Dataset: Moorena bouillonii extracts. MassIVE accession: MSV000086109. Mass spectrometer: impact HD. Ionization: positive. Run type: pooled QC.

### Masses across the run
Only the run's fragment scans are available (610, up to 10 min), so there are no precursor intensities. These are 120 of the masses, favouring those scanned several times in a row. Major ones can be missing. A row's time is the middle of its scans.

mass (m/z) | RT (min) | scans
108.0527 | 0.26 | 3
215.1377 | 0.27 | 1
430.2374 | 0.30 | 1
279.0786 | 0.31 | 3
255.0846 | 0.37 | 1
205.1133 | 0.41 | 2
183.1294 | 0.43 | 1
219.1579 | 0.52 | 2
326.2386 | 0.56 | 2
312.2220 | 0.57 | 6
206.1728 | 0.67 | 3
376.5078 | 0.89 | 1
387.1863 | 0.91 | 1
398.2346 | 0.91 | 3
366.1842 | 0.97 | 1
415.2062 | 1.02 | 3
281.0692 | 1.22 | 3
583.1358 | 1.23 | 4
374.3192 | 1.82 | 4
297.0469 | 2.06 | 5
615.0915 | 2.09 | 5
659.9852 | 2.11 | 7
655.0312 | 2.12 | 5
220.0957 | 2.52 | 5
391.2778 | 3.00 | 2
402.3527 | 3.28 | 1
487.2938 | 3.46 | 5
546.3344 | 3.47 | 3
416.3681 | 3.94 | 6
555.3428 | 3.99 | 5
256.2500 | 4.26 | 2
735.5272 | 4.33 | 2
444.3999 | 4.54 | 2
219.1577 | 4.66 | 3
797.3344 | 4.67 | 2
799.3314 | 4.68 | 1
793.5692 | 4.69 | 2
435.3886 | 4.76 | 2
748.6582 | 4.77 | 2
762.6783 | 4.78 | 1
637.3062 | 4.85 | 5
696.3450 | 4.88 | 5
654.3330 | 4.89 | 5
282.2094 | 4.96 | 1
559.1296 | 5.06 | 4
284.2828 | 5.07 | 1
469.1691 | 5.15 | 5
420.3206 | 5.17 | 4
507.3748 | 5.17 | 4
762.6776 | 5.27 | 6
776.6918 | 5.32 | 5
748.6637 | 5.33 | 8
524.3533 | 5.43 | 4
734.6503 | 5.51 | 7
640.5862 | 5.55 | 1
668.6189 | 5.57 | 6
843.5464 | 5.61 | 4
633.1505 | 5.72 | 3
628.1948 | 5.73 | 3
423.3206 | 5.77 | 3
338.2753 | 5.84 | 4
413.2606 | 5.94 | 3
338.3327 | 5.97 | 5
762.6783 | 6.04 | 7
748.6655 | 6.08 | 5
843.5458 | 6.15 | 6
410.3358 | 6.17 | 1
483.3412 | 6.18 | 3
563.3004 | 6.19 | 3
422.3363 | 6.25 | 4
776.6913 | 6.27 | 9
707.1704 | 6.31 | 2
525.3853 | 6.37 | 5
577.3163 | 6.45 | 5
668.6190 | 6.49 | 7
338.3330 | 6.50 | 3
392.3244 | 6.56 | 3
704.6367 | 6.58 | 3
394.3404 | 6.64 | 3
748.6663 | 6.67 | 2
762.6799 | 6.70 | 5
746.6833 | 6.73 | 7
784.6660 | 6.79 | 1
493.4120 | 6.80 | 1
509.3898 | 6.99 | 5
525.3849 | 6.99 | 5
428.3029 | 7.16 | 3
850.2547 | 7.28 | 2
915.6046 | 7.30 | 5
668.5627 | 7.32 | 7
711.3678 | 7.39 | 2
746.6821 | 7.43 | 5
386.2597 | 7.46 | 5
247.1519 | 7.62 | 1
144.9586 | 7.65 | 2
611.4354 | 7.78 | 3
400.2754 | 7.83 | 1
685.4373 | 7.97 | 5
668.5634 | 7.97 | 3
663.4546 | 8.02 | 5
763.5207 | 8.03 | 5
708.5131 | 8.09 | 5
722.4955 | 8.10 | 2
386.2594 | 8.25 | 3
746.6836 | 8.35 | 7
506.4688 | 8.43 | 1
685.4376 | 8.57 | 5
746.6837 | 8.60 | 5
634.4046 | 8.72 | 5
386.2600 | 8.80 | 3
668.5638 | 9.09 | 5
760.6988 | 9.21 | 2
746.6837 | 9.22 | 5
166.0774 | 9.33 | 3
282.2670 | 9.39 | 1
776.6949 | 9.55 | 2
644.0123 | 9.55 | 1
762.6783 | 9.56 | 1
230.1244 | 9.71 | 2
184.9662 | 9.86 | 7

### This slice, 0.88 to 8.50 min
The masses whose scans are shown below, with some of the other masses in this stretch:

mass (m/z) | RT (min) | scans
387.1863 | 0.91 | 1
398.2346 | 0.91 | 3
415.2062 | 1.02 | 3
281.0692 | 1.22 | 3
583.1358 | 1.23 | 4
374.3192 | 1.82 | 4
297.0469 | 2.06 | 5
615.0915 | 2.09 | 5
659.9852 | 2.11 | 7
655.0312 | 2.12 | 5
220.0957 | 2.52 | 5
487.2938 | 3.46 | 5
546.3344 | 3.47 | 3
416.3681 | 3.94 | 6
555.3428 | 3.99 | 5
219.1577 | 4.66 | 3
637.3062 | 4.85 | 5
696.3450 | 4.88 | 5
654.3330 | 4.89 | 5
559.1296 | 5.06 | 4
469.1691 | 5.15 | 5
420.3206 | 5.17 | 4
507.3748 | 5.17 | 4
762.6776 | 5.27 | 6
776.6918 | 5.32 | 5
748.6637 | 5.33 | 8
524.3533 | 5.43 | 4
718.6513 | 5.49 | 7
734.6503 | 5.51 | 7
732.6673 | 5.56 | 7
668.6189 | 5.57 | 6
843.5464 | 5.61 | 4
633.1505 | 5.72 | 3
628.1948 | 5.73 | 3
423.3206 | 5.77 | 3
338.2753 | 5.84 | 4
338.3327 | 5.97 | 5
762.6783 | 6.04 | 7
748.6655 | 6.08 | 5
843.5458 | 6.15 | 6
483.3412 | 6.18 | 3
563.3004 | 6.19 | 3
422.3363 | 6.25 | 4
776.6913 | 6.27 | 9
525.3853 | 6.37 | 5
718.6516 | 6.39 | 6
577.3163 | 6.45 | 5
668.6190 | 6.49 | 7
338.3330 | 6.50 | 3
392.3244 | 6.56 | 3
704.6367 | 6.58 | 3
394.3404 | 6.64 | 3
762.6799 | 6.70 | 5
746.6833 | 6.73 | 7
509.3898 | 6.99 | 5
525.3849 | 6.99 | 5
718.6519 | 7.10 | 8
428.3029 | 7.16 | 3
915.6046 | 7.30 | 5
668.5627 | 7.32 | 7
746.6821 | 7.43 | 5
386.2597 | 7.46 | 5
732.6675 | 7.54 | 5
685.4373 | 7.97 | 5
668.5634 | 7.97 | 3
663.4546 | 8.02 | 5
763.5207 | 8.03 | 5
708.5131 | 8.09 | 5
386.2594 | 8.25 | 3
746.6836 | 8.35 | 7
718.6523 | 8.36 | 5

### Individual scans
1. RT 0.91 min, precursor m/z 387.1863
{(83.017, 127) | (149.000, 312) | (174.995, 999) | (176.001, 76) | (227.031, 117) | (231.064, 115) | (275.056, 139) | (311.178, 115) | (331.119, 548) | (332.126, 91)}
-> Unassigned.

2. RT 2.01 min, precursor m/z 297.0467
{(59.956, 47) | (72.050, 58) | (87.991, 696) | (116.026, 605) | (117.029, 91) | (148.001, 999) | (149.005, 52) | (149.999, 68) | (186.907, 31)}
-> Tentative formulas, best first: C10H9N4O7+ 0.31.

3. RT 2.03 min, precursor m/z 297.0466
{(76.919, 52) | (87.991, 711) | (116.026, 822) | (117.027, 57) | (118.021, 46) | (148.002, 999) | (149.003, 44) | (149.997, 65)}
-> Tentative formulas, best first: C10H9N4O7+ 0.15.

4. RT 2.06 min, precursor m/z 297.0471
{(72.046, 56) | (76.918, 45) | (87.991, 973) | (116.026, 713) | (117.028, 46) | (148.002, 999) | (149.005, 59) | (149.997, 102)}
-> Tentative formulas, best first: C10H9N4O7+ 0.52. The first would be C10H8N4O7 as [M+H]+.

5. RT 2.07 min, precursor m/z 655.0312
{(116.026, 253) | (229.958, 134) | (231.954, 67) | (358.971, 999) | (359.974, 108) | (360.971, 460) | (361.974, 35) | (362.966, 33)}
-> Reads as inorganic or metal-containing ion. Estimated probability 0.80.

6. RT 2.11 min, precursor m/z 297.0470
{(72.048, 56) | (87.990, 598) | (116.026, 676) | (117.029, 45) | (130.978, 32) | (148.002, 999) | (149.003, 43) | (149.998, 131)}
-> Tentative formulas, best first: C10H9N4O7+ 0.54. The first would be C10H8N4O7 as [M+H]+.

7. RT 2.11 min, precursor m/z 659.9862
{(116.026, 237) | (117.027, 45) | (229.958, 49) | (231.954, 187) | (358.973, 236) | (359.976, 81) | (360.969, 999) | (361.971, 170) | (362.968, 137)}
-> Reads as inorganic or metal-containing ion. Estimated probability 0.80.

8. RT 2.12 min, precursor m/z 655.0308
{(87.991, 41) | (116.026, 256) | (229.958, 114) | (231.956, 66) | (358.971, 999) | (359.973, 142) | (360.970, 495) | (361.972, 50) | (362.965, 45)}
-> Reads as inorganic or metal-containing ion. Estimated probability 0.80.

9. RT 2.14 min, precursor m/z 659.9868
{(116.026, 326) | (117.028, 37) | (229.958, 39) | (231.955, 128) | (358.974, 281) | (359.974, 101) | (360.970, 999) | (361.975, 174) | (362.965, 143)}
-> Reads as inorganic or metal-containing ion. Estimated probability 0.80.

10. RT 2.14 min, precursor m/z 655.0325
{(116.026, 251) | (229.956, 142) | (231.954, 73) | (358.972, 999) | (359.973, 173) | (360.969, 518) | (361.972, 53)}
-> Reads as inorganic or metal-containing ion. Estimated probability 0.80.

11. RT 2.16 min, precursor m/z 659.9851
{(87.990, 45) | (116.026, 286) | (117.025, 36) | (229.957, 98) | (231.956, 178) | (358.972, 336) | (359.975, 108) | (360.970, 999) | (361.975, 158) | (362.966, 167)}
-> Reads as inorganic or metal-containing ion. Estimated probability 0.80.

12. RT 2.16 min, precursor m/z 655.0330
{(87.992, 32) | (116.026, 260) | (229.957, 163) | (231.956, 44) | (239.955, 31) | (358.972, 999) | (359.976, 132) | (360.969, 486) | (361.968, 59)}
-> Reads as inorganic or metal-containing ion. Estimated probability 0.80.

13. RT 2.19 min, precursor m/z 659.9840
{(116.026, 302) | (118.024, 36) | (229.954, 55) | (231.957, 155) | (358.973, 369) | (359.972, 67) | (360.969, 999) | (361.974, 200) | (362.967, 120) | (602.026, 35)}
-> Reads as inorganic or metal-containing ion. Estimated probability 0.80.

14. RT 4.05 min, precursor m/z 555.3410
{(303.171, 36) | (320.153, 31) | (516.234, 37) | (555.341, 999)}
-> Ion formula probably C33H45F2N2O3+. Estimated probability 0.51.
Annotated peaks:
  555.341: C33H45F2N2O3+ (precursor)
  320.153: C17H21FN2O3+•
  303.171: C17H23N2O3+
Ranked candidates for C33H44F2N2O3 [M+H]+:
  Omaveloxolone, CC1(C)CCC2(NC(=O)C(C)(F)F)CCC3(C)C(C(=O)C=C4C5(C)C=C(C#N)C(=O)C(C)(C)C5CCC43C)C2C1: 0.48
  not listed: 0.52

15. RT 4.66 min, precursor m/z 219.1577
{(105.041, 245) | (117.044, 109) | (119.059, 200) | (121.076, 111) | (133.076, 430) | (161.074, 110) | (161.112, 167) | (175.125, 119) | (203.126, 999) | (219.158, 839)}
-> Unknown.

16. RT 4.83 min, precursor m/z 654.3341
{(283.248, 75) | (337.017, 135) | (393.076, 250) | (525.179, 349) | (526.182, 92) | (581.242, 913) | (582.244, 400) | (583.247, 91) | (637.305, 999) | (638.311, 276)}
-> Ion formula probably C33H54NO8P2+. The call may need more than this one scan. Estimated probability 0.53.
Annotated peaks:
  637.305: C33H51O8P2+ loss of NH3
  581.242: C29H43O8P2+ loss of C4H11N
  525.179: C25H35O8P2+
  337.017: C18H11O3P2+
Ranked candidates for C33H50O8P2 [M+NH4]+:
  CC(C)(C)c1ccc(OP2(=O)OCC3(CO2)COP(=O)(Oc2ccc(C(C)(C)C)cc2C(C)(C)C)OC3)c(C(C)(C)C)c1: 0.25
  not listed: 0.75

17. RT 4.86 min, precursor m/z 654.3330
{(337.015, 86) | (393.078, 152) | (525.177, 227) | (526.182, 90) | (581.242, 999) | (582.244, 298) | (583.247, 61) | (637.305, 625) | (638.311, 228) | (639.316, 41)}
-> Ion formula probably C33H54NO8P2+. The call may need more than this one scan. Estimated probability 0.65.
Annotated peaks:
  637.305: C33H51O8P2+ loss of NH3
  581.242: C29H43O8P2+ loss of C4H11N
Ranked candidates for C33H50O8P2 [M+NH4]+:
  CC(C)(C)c1ccc(OP2(=O)OCC3(CO2)COP(=O)(Oc2ccc(C(C)(C)C)cc2C(C)(C)C)OC3)c(C(C)(C)C)c1: 0.34
  not listed: 0.66

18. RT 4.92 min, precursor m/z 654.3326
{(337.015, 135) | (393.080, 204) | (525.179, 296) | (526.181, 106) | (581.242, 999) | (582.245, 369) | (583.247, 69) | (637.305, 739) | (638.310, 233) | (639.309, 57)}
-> Ion formula probably C33H54NO8P2+. The call may need more than this one scan. Estimated probability 0.66.
Annotated peaks:
  637.305: C33H51O8P2+ loss of NH3
  581.242: C29H43O8P2+ loss of C4H11N
  525.179: C25H35O8P2+
Ranked candidates for C33H50O8P2 [M+NH4]+:
  CC(C)(C)c1ccc(OP2(=O)OCC3(CO2)COP(=O)(Oc2ccc(C(C)(C)C)cc2C(C)(C)C)OC3)c(C(C)(C)C)c1: 0.34
  not listed: 0.66

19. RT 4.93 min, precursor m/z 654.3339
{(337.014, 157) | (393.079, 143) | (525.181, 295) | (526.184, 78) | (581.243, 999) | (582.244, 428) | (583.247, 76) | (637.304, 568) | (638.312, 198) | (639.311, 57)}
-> Ion formula probably C33H54NO8P2+. The call may need more than this one scan. Estimated probability 0.63.
Annotated peaks:
  638.312: C33H52O8P2+•
  637.304: C33H51O8P2+ loss of NH3
  581.243: C29H43O8P2+ loss of C4H11N
  525.181: C25H35O8P2+
Ranked candidates for C33H50O8P2 [M+NH4]+:
  CC(C)(C)c1ccc(OP2(=O)OCC3(CO2)COP(=O)(Oc2ccc(C(C)(C)C)cc2C(C)(C)C)OC3)c(C(C)(C)C)c1: 0.30
  not listed: 0.70

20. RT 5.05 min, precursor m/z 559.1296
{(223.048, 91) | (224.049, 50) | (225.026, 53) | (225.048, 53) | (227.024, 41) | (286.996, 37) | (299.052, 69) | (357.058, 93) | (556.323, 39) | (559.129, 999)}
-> Ion formula probably C26H25ClN6NaO3S+. A better scan would help confirm this. Estimated probability 0.70.
Annotated peaks:
  559.129: C26H25ClN6NaO3S+ (precursor)
  299.052: C20H11OS+
  223.048: C11H8N2NaO2+
Ranked candidates for C26H25ClN6O3S [M+Na]+:
  N#CCCN(C1CCCC1)S(=O)(=O)c1ccc(Nc2ncc3c(n2)-c2ccc(Cl)cc2NC(=O)C3)cc1: 0.08
  [C-]#[N+]CCN(C1CCCC1)S(=O)(=O)c1ccc(Nc2ncc3c(n2)-c2ccc(Cl)cc2NC(=O)C3)cc1: 0.03
  not listed: 0.89

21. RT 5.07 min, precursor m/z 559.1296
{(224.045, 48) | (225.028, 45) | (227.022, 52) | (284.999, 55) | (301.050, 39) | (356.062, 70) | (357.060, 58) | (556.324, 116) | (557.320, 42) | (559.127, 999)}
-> Ion formula probably C26H25ClN6NaO3S+. A better scan would help confirm this. Estimated probability 0.69.
Annotated peaks:
  559.127: C26H25ClN6NaO3S+ (precursor)
  356.062: C18H15ClN3OS+
Ranked candidates for C26H25ClN6O3S [M+Na]+:
  N#CCCN(C1CCCC1)S(=O)(=O)c1ccc(Nc2ncc3c(n2)-c2ccc(Cl)cc2NC(=O)C3)cc1: 0.08
  [C-]#[N+]CCN(C1CCCC1)S(=O)(=O)c1ccc(Nc2ncc3c(n2)-c2ccc(Cl)cc2NC(=O)C3)cc1: 0.03
  not listed: 0.89

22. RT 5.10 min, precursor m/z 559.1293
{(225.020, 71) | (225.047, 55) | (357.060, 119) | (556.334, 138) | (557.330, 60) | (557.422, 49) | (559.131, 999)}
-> Ion formula probably C26H25ClN6NaO3S+. A better scan would help confirm this.

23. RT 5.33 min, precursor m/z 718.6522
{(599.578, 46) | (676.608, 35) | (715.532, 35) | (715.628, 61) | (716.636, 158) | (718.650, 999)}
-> Tentative formulas, best first: C49H84NO2+ 0.65.

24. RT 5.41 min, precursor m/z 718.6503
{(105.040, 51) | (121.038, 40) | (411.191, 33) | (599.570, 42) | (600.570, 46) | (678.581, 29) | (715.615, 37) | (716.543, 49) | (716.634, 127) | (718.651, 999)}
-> Ion formula probably C49H84NO2+.

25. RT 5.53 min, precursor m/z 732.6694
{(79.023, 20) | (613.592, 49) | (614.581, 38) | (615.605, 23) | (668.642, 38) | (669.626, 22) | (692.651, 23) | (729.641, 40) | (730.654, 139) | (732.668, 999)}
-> Tentative formulas, best first: C47H90NO2S+ 0.63.

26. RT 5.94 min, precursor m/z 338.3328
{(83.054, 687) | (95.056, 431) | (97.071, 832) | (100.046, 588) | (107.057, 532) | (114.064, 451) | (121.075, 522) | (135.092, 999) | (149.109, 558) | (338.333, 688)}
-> Not annotated.

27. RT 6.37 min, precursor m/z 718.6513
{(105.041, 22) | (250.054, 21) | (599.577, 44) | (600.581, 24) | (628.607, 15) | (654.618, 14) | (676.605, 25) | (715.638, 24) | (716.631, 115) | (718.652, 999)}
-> Ion formula probably C49H84NO2+.

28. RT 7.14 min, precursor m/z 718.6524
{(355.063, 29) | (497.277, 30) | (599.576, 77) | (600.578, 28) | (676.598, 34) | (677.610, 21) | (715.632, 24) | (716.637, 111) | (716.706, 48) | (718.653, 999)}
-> Ion formula probably C49H84NO2+. A better scan would help confirm this.

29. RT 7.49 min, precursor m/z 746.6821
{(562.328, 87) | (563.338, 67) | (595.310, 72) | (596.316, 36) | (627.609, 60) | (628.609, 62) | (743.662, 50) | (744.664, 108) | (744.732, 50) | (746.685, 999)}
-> Ion formula probably C51H88NO2+.

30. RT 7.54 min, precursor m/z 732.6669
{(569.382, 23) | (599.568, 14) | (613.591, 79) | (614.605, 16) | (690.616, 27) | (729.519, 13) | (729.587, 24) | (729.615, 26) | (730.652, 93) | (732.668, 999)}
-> Tentative formulas, best first: C50H86NO2+ 0.29.

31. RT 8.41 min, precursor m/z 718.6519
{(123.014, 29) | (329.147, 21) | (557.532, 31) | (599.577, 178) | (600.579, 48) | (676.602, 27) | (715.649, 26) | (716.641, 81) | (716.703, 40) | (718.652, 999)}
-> Ion formula probably C49H84NO2+. A better scan would help confirm this.

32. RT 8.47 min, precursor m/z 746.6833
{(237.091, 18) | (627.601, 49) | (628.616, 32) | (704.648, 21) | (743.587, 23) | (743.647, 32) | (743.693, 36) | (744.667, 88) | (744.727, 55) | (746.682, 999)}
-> Ion formula probably C51H88NO2+.

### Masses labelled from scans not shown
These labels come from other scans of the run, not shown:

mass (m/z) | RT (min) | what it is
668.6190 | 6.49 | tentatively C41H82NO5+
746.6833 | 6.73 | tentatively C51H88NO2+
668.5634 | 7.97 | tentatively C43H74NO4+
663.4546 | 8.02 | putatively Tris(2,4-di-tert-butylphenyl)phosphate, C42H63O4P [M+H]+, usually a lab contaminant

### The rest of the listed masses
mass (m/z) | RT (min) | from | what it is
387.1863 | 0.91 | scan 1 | no label
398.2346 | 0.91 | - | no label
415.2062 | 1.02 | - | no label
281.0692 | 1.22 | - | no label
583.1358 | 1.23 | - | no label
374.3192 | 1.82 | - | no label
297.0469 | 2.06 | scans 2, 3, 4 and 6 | no label
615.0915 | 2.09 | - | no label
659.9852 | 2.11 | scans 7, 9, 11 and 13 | probably an inorganic or metal-containing ion
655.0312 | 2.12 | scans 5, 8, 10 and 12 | probably an inorganic or metal-containing ion
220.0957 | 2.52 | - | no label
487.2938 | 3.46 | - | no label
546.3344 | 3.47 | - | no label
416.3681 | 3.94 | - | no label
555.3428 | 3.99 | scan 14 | tentatively C33H45F2N2O3+
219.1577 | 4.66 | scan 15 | no label
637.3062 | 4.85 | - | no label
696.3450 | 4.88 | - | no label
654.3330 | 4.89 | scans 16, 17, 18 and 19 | tentatively C33H54NO8P2+
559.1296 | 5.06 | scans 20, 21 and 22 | tentatively C26H25ClN6NaO3S+
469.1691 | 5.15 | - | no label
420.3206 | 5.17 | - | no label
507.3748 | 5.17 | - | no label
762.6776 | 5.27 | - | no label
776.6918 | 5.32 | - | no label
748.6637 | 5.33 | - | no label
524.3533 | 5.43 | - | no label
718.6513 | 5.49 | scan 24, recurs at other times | tentatively C49H84NO2+ (perhaps background, or a peak's tail)
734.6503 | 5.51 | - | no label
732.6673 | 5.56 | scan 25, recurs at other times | no label (perhaps background, or a peak's tail)
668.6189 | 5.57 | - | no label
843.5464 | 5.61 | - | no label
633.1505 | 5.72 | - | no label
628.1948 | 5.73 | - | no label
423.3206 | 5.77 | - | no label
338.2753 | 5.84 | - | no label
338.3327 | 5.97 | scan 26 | no label
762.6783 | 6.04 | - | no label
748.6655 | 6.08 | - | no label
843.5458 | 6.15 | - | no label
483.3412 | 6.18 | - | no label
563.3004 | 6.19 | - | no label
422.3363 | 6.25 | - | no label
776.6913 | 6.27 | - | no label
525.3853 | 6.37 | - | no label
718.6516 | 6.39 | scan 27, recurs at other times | tentatively C49H84NO2+ (perhaps background, or a peak's tail)
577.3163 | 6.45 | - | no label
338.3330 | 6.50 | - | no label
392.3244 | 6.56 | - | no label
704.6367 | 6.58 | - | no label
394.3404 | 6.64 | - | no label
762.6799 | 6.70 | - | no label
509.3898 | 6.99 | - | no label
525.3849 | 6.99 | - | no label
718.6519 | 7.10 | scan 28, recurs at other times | tentatively C49H84NO2+ (perhaps background, or a peak's tail)
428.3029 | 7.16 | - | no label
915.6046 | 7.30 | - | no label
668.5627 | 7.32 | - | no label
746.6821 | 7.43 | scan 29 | tentatively C51H88NO2+
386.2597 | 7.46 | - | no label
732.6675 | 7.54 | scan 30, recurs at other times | no label (perhaps background, or a peak's tail)
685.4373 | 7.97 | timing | probably [M+Na]+ of the molecule that gives 663.4546 (putatively Tris(2,4-di-tert-butylphenyl)phosphate), usually a lab contaminant
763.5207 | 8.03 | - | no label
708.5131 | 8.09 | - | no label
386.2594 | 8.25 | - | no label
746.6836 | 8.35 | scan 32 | tentatively C51H88NO2+
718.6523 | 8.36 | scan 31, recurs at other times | tentatively C49H84NO2+ (perhaps background, or a peak's tail)

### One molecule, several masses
- At 8.02 min, 2 masses probably come from one molecule, putatively Tris(2,4-di-tert-butylphenyl)phosphate (C42H63O4P), usually a lab contaminant: 663.4546 [M+H]+ and 685.4373 [M+Na]+.